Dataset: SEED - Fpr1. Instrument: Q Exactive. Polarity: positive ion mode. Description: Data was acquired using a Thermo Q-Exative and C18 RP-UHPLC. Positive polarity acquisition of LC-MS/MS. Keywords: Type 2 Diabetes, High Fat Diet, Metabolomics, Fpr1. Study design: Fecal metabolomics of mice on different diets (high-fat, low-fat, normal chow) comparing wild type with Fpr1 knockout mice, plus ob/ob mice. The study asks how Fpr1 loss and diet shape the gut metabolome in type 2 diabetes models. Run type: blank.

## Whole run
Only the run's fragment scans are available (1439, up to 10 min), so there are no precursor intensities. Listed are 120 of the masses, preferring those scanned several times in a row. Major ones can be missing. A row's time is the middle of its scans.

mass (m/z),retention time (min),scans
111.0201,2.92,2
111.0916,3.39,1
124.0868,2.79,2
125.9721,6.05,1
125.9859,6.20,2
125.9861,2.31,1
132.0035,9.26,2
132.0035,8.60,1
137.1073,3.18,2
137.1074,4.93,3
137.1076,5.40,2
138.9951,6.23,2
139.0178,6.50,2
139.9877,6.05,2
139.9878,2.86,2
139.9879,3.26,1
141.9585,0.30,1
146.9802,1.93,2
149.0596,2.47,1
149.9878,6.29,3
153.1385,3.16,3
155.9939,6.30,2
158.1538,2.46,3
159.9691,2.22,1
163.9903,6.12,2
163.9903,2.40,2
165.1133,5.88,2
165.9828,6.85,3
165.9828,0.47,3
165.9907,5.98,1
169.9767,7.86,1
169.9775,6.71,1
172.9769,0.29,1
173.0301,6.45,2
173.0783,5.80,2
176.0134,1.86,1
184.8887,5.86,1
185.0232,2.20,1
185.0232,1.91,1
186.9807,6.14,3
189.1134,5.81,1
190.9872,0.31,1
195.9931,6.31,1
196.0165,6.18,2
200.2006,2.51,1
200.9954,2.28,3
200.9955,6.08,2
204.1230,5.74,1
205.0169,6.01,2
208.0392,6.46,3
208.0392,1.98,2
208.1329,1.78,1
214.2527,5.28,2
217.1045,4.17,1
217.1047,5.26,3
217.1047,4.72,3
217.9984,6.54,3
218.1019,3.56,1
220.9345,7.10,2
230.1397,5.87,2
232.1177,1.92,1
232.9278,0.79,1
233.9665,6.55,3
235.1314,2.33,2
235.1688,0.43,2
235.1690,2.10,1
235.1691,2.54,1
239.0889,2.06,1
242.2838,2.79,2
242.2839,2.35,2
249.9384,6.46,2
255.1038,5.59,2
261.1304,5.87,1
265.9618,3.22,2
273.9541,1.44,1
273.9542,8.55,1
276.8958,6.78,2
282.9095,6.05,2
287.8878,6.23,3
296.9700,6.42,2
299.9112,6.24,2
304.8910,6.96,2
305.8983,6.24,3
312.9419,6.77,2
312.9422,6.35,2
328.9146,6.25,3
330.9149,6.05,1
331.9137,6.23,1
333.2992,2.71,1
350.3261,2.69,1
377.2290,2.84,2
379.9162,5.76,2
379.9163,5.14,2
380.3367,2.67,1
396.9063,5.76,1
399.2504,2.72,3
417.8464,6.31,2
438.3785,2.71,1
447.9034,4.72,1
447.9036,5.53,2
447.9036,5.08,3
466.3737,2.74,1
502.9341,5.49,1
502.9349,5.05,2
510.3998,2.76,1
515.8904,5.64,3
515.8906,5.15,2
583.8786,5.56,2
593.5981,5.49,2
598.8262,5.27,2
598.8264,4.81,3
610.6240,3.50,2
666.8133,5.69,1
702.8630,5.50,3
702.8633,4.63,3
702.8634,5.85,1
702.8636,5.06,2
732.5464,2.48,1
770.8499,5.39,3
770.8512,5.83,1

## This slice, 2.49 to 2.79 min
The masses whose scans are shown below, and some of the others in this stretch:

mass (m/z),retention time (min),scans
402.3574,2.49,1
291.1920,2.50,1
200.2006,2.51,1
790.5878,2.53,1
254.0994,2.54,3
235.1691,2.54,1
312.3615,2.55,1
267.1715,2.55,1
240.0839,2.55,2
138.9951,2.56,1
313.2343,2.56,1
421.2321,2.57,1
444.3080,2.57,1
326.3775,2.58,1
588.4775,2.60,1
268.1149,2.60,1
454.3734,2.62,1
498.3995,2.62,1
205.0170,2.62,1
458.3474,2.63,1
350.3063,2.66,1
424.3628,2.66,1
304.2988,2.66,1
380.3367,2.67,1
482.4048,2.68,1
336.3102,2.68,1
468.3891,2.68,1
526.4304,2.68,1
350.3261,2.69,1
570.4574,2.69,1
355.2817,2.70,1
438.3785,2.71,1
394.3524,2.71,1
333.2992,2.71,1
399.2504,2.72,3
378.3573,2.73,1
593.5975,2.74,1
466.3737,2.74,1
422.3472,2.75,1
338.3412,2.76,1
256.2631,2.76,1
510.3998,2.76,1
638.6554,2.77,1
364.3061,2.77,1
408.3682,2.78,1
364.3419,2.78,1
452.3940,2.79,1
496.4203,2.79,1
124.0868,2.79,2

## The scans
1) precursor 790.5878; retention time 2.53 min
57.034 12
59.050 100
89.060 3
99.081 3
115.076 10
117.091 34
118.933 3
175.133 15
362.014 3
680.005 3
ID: [M+NH4]+ of C39H80O14, probably CC(O)COC(C)COC(C)COC(C)COC(C)COC(C)COC(C)COC(C)COC(C)COC(C)COC(C)COC(C)COC(C)CO. (p = 0.77). Likely class: Organooxygen compounds.
Assigned peaks: 57.034 C3H5O+; 59.050 C3H7O+; 115.076 C6H11O2+; 117.091 C6H13O2+; 175.133 C9H19O3+
Ranked candidates for C39H80O14 [M+NH4]+: 0.77 CC(O)COC(C)COC(C)COC(C)COC(C)COC(C)COC(C)COC(C)COC(C)COC(C)COC(C)COC(C)COC(C)CO; 0.23 other

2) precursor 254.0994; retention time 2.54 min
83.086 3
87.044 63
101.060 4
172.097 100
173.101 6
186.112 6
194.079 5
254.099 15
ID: [M+Na]+ of C10H17NO5; best candidate, uncertain: 2-[acetyl(2-acetyloxyethyl)amino]ethyl acetate, CC(=O)OCCN(CCOC(C)=O)C(C)=O. (p = 0.65).
Assigned peaks: 87.044 C4H7O2+; 101.060 C5H9O2+; 172.097 C8H14NO3+; 186.112 C9H16NO3+; 194.079 C8H13NNaO3+; 254.099 precursor
Ranked candidates for C10H17NO5 [M+Na]+: 0.65 2-[acetyl(2-acetyloxyethyl)amino]ethyl acetate, CC(=O)OCCN(CCOC(C)=O)C(C)=O; 0.35 other

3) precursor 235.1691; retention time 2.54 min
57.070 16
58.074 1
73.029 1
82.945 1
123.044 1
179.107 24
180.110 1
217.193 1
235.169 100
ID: [M+H]+ of C15H22O2, probably 3,5-Ditert-butyl-4-hydroxybenzaldehyde, CC(C)(C)c1cc(C=O)cc(C(C)(C)C)c1O. (p = 0.88).
Assigned peaks: 57.070 C4H9+ (piece *C(C)(C)C); 73.029 C3H5O2+; 179.107 C11H15O2+ (piece *c1cc(C=O)cc(C(C)(C)C)c1O); 235.169 precursor
Ranked candidates for C15H22O2 [M+H]+: 0.88 3,5-Ditert-butyl-4-hydroxybenzaldehyde, CC(C)(C)c1cc(C=O)cc(C(C)(C)C)c1O; 0.06 3,5-Di-tert-butylsalicylaldehyde, CC(C)(C)c1cc(C=O)c(O)c(C(C)(C)C)c1; 0.06 other

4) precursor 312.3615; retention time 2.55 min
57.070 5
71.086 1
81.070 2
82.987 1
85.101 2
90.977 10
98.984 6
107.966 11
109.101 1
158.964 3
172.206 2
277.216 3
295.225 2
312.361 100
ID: No annotation.

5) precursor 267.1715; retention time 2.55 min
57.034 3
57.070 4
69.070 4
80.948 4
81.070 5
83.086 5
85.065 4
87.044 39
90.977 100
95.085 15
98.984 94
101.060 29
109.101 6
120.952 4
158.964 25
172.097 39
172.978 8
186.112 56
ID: Likely formula C12H27O4P ([M+H]+, ion C12H28O4P+). Much of the strong signal is not assigned to this ion.

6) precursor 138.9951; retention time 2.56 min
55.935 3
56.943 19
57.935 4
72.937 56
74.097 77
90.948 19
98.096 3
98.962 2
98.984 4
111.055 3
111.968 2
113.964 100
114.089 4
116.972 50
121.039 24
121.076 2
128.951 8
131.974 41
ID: Likely inorganic or metal-containing ion. (p = 0.80)

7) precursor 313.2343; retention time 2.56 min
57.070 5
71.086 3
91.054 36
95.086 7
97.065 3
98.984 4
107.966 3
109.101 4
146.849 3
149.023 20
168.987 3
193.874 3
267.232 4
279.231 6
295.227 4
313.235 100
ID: Ranked ion formulas (unconfirmed): C16H34NaO4+ 0.12.

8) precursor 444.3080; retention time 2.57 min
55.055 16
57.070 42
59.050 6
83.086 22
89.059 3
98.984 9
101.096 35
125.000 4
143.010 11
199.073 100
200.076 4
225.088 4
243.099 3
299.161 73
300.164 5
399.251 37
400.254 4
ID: Likely formula C20H43O7P ([M+NH4]+, ion C20H47NO7P+). (p = 0.88).
Assigned peaks: 55.055 C4H7+; 57.070 C4H9+; 59.050 C3H7O+; 83.086 C6H11+; 98.984 H4O4P+; 101.096 C6H13O+; 143.010 C2H8O5P+; 199.073 C6H16O5P+; 299.161 C12H28O6P+; 399.251 C18H40O7P+

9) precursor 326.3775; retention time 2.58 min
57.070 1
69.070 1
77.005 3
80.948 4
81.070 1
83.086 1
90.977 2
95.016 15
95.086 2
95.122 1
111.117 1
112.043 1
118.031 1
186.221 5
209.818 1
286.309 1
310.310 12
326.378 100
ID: Ion formula probably C22H48N+. This spectrum alone may not be enough to confirm it.

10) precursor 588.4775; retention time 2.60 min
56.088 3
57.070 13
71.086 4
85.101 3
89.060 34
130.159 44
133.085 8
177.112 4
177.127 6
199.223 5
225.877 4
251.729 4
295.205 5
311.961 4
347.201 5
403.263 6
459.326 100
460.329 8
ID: Ranked ion formulas (unconfirmed): C40H62NO2+ 0.84. Assuming C40H62NO2+: assigned ions: 459.326 C32H43O2+, 403.263 C28H35O2+, 347.201 C24H27O2+, 295.205 C21H27O+, 177.127 C12H17O+, 130.159 C8H20N+, 71.086 C5H11+, 57.070 C4H9+.

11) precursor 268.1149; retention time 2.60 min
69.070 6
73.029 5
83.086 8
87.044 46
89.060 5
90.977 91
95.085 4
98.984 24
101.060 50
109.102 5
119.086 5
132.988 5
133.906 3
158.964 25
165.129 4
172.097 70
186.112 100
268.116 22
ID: Not annotated.

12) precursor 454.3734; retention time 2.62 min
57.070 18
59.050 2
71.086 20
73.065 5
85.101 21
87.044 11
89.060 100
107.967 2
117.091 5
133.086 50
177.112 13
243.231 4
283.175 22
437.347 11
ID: Tentatively CCCCCCCCCCCOCCOCCOCCOCCOCCOCCO or a related isomer (C23H48O7, [M+NH4]+). (p = 0.52).
Assigned peaks: 57.070 C4H9+; 71.086 C5H11+; 73.065 C4H9O+; 85.101 C6H13+; 87.044 C4H7O2+; 89.060 C4H9O2+; 117.091 C6H13O2+; 133.086 C6H13O3+; 177.112 C8H17O4+; 243.231 C15H31O2+; 283.175 C12H27O7+; 437.347 C23H49O7+
Ranked candidates for C23H48O7 [M+NH4]+: 0.38 CCCCCCCCCCCOCCOCCOCCOCCOCCOCCO; 0.62 other

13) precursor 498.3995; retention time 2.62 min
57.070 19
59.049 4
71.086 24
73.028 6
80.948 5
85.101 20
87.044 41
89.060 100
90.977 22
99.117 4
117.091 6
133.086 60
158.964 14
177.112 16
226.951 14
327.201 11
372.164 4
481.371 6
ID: Tentatively CCCCCCCCCCCOCCOCCOCCOCCOCCOCCOCCO or a related isomer (C25H52O8, [M+NH4]+). (p = 0.68). Likely class: Organooxygen compounds.
Assigned peaks: 57.070 C4H9+; 59.049 C3H7O+; 71.086 C5H11+; 73.028 C3H5O2+; 85.101 C6H13+; 87.044 C4H7O2+; 89.060 C4H9O2+; 99.117 C7H15+; 117.091 C6H13O2+; 133.086 C6H13O3+; 177.112 C8H17O4+; 327.201 C14H31O8+

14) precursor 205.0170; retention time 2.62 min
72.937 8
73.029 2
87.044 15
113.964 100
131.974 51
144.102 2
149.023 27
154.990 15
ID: Likely inorganic or metal-containing ion. (p = 0.80)

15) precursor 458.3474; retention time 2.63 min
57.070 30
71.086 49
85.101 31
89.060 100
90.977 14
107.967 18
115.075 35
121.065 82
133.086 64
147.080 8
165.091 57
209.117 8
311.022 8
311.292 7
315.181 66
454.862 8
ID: Tentatively CCCCCCCCCc1ccc(OCCOCCOCCOCCOCCO)cc1 or a related isomer (C25H44O6, [M+NH4]+). (p = 0.51).
Assigned peaks: 57.070 C4H9+; 71.086 C5H11+; 85.101 C6H13+; 115.075 C6H11O2+; 121.065 C8H9O+; 147.080 C10H11O+; 165.091 C10H13O2+; 209.117 C12H17O3+; 315.181 C16H27O6+
Ranked candidates for C25H44O6 [M+NH4]+: 0.17 CCCCCCCCCc1ccc(OCCOCCOCCOCCOCCO)cc1; 0.13 CCCCCCC(C)(C)c1ccc(OCCOCCOCCOCCOCCO)cc1; 0.70 other

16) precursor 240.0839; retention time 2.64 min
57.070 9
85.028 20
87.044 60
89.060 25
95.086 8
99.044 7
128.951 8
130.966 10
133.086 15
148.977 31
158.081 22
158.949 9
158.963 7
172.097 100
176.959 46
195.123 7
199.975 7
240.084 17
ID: Ion formula probably C9H15NNaO5+. Another ion of the same compound would help confirm this. (p = 0.86).
Assigned peaks: 57.070 C4H9+; 85.028 C4H5O2+; 87.044 C4H7O2+; 89.060 C4H9O2+; 95.086 C7H11+; 99.044 C5H7O2+; 133.086 C6H13O3+; 158.081 C7H12NO3+; 172.097 C8H14NO3+; 240.084 precursor

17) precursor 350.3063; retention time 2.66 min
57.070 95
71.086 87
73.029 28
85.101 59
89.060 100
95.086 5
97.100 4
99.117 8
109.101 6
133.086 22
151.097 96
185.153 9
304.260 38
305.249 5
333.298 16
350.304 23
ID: Unassigned.

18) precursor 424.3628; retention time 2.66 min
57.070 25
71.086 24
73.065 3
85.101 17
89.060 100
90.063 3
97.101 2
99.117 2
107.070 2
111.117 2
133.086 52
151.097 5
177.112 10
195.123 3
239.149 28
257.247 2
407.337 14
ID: [M+NH4]+ of C22H46O6: Laureth-5, CCCCCCCCCCCCOCCOCCOCCOCCOCCO, or an isomer much like it. (p = 0.94). Likely class: Organooxygen compounds.
Assigned peaks: 57.070 C4H9+; 71.086 C5H11+; 85.101 C6H13+; 151.097 C6H15O4+; 239.149 C10H23O6+; 407.337 C22H47O6+
Ranked candidates for C22H46O6 [M+NH4]+: 0.35 Laureth-5, CCCCCCCCCCCCOCCOCCOCCOCCOCCO; 0.07 CCCCCC(C)CCCCCOCCOCCOCCOCCOCCO; 0.06 CCCCCCCCC(C)CCOCCOCCOCCOCCOCCO; 0.03 CCCCCCC(C)CCCCOCCOCCOCCOCCOCCO; 0.49 other

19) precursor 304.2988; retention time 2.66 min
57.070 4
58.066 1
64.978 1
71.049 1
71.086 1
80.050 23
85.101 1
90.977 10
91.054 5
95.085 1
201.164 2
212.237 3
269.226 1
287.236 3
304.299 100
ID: Tentatively Benzododecinium, CCCCCCCCCCCC[N+](C)(C)Cc1ccccc1 or a related isomer (C21H38N, [M]+). (p = 0.50).
Assigned peaks: 57.070 C4H9+; 71.086 C5H11+; 80.050 C5H6N+; 91.054 C7H7+; 212.237 C14H30N+; 304.299 precursor

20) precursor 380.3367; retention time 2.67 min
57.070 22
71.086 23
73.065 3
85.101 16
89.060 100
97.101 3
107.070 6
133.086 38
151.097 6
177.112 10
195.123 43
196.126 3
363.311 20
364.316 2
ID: Likely 3,6,9,12-Tetraoxatetracosan-1-ol, CCCCCCCCCCCCOCCOCCOCCOCCO or a close isomer (C20H42O5, [M+NH4]+). (p = 0.80).
Assigned peaks: 57.070 C4H9+; 71.086 C5H11+; 85.101 C6H13+; 107.070 C4H11O3+; 151.097 C6H15O4+; 195.123 C8H19O5+; 363.311 C20H43O5+

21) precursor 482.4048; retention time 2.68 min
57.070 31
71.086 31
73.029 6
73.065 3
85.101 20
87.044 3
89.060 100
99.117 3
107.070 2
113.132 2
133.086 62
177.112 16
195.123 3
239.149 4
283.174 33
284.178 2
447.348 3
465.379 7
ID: Likely formula C25H52O7 ([M+NH4]+, ion C25H56NO7+). (p = 0.88).
Assigned peaks: 57.070 C4H9+; 71.086 C5H11+; 73.029 C3H5O2+; 85.101 C6H13+; 283.174 C12H27O7+; 465.379 C25H53O7+
Ranked candidates for C25H52O7 [M+NH4]+: 0.28 CCCCCCCCCCCCCOCCOCCOCCOCCOCCOCCO; 0.06 CCCCCCCCCCCC(C)OCCOCCOCCOCCOCCOCCO (in silico); 0.66 other

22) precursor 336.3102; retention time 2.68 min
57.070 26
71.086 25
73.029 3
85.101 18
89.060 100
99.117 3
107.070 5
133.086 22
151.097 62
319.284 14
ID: Likely Triethylene Glycol Monododecyl Ether, CCCCCCCCCCCCOCCOCCOCCO or a close isomer (C18H38O4, [M+NH4]+). (p = 0.79).
Assigned peaks: 57.070 C4H9+; 71.086 C5H11+; 85.101 C6H13+; 107.070 C4H11O3+; 151.097 C6H15O4+; 319.284 C18H39O4+

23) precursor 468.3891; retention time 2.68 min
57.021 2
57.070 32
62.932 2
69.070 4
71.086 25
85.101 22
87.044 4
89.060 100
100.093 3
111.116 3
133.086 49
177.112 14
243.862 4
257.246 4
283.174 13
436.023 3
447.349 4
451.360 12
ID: Tentatively Hexaethylene glycol monododecyl ether, CCCCCCCCCCCCOCCOCCOCCOCCOCCOCCO or a related isomer (C24H50O7, [M+NH4]+). (p = 0.56).
Assigned peaks: 57.070 C4H9+; 71.086 C5H11+; 85.101 C6H13+; 283.174 C12H27O7+

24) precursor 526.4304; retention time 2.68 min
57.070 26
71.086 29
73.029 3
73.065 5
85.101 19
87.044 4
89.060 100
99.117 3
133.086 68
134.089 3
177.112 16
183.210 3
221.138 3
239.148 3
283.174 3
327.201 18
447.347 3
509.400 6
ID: Tentatively CCCCCCCCCCCCCOCCOCCOCCOCCOCCOCCOCCO or a related isomer (C27H56O8, [M+NH4]+). (p = 0.70).
Assigned peaks: 57.070 C4H9+; 71.086 C5H11+; 73.065 C4H9O+; 85.101 C6H13+; 327.201 C14H31O8+

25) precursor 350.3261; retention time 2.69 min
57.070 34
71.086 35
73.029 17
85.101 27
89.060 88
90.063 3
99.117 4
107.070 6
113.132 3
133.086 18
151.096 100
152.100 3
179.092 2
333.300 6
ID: Tentatively 2-[2-(2-tridecoxyethoxy)ethoxy]ethanol, CCCCCCCCCCCCCOCCOCCOCCO or a related isomer (C19H40O4, [M+NH4]+). (p = 0.59).
Assigned peaks: 57.070 C4H9+; 71.086 C5H11+; 73.029 C3H5O2+; 85.101 C6H13+; 107.070 C4H11O3+; 151.096 C6H15O4+; 333.300 C19H41O4+

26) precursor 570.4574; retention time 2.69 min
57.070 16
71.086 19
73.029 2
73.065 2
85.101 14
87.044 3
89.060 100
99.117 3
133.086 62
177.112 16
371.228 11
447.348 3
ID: Tentatively CCCCCCCCCCCCCOCCOCCOCCOCCOCCOCCOCCOCCO or a related isomer (C29H60O9, [M+NH4]+). (p = 0.55).
Assigned peaks: 57.070 C4H9+; 71.086 C5H11+; 85.101 C6H13+; 89.060 C4H9O2+; 133.086 C6H13O3+; 177.112 C8H17O4+; 371.228 C16H35O9+

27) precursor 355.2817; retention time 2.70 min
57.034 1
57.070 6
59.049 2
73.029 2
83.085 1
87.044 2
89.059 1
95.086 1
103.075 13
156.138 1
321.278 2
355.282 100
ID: Appears at about the same time as scan 25, and together they fit one molecule, C19H40O4, as [M+NH4]+ there and [M+Na]+ here. Tentatively 2-[2-(2-tridecoxyethoxy)ethoxy]ethanol, CCCCCCCCCCCCCOCCOCCOCCO or a related isomer (C19H40O4, [M+Na]+). Another ion of the same compound would help confirm this. (p = 0.59).
Assigned peaks: 57.034 C3H5O+; 57.070 C4H9+; 59.049 C3H7O+; 73.029 C3H5O2+; 83.085 C6H11+; 87.044 C4H7O2+; 95.086 C7H11+; 103.075 C5H11O2+; 355.282 precursor

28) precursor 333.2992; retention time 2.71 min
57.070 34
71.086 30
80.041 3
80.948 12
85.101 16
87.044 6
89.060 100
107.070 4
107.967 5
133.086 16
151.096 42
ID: Appears at about the same time as scan 25, and together they fit one molecule, C19H40O4, as [M+NH4]+ there and [M+H]+ here. So this ion is probably C19H41O4+.
Assigned peaks: 57.070 C4H9+; 71.086 C5H11+; 85.101 C6H13+; 87.044 C4H7O2+; 107.070 C4H11O3+; 151.096 C6H15O4+

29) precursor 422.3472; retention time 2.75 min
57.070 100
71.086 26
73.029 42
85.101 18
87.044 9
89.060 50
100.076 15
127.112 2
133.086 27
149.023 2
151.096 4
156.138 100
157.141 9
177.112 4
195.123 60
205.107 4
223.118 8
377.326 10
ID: Composition C22H48NO6+; not identified further. (p = 0.96). Likely class: Carboxylic acids and derivatives.
Assigned peaks: 57.070 C4H9+; 71.086 C5H11+; 73.029 C3H5O2+; 85.101 C6H13+; 87.044 C4H7O2+; 151.096 C6H15O4+; 156.138 C9H18NO+; 195.123 C8H19O5+; 223.118 C9H19O6+; 377.326 C21H45O5+

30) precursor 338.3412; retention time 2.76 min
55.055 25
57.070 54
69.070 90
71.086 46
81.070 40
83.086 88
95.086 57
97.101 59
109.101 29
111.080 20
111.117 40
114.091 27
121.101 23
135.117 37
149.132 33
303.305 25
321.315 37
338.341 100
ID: Likely formula C22H43NO ([M+H]+, ion C22H44NO+). (p = 0.93).
Assigned peaks: 55.055 C4H7+; 57.070 C4H9+; 69.070 C5H9+; 71.086 C5H11+; 81.070 C6H9+; 83.086 C6H11+; 95.086 C7H11+; 97.101 C7H13+; 109.101 C8H13+; 111.080 C7H11O+; 111.117 C8H15+; 114.091 C6H12NO+; 121.101 C9H13+; 135.117 C10H15+; 149.132 C11H17+; 303.305 C22H39+; 321.315 C22H41O+; 338.341 precursor

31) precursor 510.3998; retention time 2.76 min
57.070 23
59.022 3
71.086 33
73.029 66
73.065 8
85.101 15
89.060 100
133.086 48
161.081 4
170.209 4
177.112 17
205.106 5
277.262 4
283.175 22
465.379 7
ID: Likely formula C26H52O8 ([M+NH4]+, ion C26H56NO8+). (p = 0.97).
Assigned peaks: 57.070 C4H9+; 71.086 C5H11+; 73.029 C3H5O2+; 73.065 C4H9O+; 85.101 C6H13+; 89.060 C4H9O2+; 133.086 C6H13O3+; 177.112 C8H17O4+; 205.106 C9H17O5+; 283.175 C12H27O7+; 465.379 C25H53O7+
Ranked candidates for C26H52O8 [M+NH4]+: 0.05 CCCCCCCCCCCCCOCCOCCOCCOCCOCCOCCOC=O (in silico); 0.05 CCCCCCCCCCCCCC(=O)OCCOCCOCCOCCOCCOCCO; 0.90 other

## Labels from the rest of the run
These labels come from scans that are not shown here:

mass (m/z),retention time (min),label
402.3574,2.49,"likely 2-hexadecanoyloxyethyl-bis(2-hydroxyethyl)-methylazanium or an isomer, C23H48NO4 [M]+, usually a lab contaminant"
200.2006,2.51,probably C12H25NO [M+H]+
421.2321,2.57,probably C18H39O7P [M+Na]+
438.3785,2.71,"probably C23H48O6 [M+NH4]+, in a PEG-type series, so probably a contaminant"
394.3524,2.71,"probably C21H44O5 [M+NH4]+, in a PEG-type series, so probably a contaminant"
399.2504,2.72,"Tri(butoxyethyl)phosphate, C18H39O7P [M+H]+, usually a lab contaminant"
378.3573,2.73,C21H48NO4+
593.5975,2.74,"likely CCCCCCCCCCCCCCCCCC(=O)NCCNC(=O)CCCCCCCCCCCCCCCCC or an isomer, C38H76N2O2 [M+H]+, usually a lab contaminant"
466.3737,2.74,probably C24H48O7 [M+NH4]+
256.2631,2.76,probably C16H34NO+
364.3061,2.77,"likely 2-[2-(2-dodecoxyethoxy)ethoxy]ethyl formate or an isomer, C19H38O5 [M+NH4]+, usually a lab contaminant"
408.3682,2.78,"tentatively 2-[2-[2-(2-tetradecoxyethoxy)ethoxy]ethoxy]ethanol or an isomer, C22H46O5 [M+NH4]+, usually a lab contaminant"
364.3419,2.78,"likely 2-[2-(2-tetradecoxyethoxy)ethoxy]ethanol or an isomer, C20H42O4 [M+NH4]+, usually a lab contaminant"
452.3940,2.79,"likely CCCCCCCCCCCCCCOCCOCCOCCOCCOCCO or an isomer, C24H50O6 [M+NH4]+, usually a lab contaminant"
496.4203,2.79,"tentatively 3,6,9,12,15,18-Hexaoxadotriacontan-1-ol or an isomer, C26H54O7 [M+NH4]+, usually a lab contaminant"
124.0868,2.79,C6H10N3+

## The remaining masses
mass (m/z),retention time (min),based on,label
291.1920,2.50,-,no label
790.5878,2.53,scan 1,"likely CC(O)COC(C)COC(C)COC(C)COC(C)COC(C)COC(C)COC(C)COC(C)COC(C)COC(C)COC(C)COC(C)CO, C39H80O14 [M+NH4]+, usually a lab contaminant"
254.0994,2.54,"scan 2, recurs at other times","tentatively 2-[acetyl(2-acetyloxyethyl)amino]ethyl acetate, C10H17NO5 [M+Na]+, usually a lab contaminant (perhaps background, or a peak's tail)"
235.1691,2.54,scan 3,"likely 3,5-Ditert-butyl-4-hydroxybenzaldehyde, C15H22O2 [M+H]+, usually a lab contaminant"
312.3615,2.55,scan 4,no label
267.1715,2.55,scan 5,probably C12H27O4P [M+H]+ (the spectrum may be mixed)
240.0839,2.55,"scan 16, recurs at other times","tentatively C9H15NNaO5+ (perhaps background, or a peak's tail)"
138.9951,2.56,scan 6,probably an inorganic or metal-containing ion
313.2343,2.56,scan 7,no label
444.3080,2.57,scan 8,probably C20H43O7P [M+NH4]+
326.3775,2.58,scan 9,tentatively C22H48N+
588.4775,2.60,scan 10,no label
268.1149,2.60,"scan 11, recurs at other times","no label (perhaps background, or a peak's tail)"
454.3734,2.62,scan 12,"tentatively CCCCCCCCCCCOCCOCCOCCOCCOCCOCCO or an isomer, C23H48O7 [M+NH4]+, usually a lab contaminant"
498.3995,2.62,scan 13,"tentatively CCCCCCCCCCCOCCOCCOCCOCCOCCOCCOCCO or an isomer, C25H52O8 [M+NH4]+, usually a lab contaminant"
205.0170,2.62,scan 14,probably an inorganic or metal-containing ion
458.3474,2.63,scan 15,"tentatively CCCCCCCCCc1ccc(OCCOCCOCCOCCOCCO)cc1 or an isomer, C25H44O6 [M+NH4]+, usually a lab contaminant"
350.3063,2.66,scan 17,no label
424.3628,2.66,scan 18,"Laureth-5 or an isomer, C22H46O6 [M+NH4]+, usually a lab contaminant"
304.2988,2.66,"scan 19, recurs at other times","tentatively Benzododecinium or an isomer, C21H38N [M]+, usually a lab contaminant (perhaps background, or a peak's tail)"
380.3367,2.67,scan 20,"likely 3,6,9,12-Tetraoxatetracosan-1-ol or an isomer, C20H42O5 [M+NH4]+, usually a lab contaminant"
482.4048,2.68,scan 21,"probably C25H52O7 [M+NH4]+, in a PEG-type series, so probably a contaminant"
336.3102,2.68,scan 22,"likely Triethylene Glycol Monododecyl Ether or an isomer, C18H38O4 [M+NH4]+, usually a lab contaminant"
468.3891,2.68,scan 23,"tentatively Hexaethylene glycol monododecyl ether or an isomer, C24H50O7 [M+NH4]+, usually a lab contaminant"
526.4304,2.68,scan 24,"tentatively CCCCCCCCCCCCCOCCOCCOCCOCCOCCOCCOCCO or an isomer, C27H56O8 [M+NH4]+, usually a lab contaminant"
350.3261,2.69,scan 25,"tentatively 2-[2-(2-tridecoxyethoxy)ethoxy]ethanol or an isomer, C19H40O4 [M+NH4]+, usually a lab contaminant"
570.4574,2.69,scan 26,"tentatively CCCCCCCCCCCCCOCCOCCOCCOCCOCCOCCOCCOCCO or an isomer, C29H60O9 [M+NH4]+, usually a lab contaminant"
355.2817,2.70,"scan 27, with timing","probably [M+Na]+ of the molecule that gives 350.3261 (tentatively 2-[2-(2-tridecoxyethoxy)ethoxy]ethanol or an isomer), usually a lab contaminant"
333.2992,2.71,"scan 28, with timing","probably [M+H]+ of the molecule that gives 350.3261 (tentatively 2-[2-(2-tridecoxyethoxy)ethoxy]ethanol or an isomer), usually a lab contaminant"
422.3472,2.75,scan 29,C22H48NO6+
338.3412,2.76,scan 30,probably C22H43NO [M+H]+
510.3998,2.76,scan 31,probably C26H52O8 [M+NH4]+
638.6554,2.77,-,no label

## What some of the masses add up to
- At 2.69 min, 3 masses probably come from one molecule, tentatively 2-[2-(2-tridecoxyethoxy)ethoxy]ethanol or an isomer (C19H40O4), usually a lab contaminant: 350.3261 [M+NH4]+, 333.2992 [M+H]+ and 355.2817 [M+Na]+.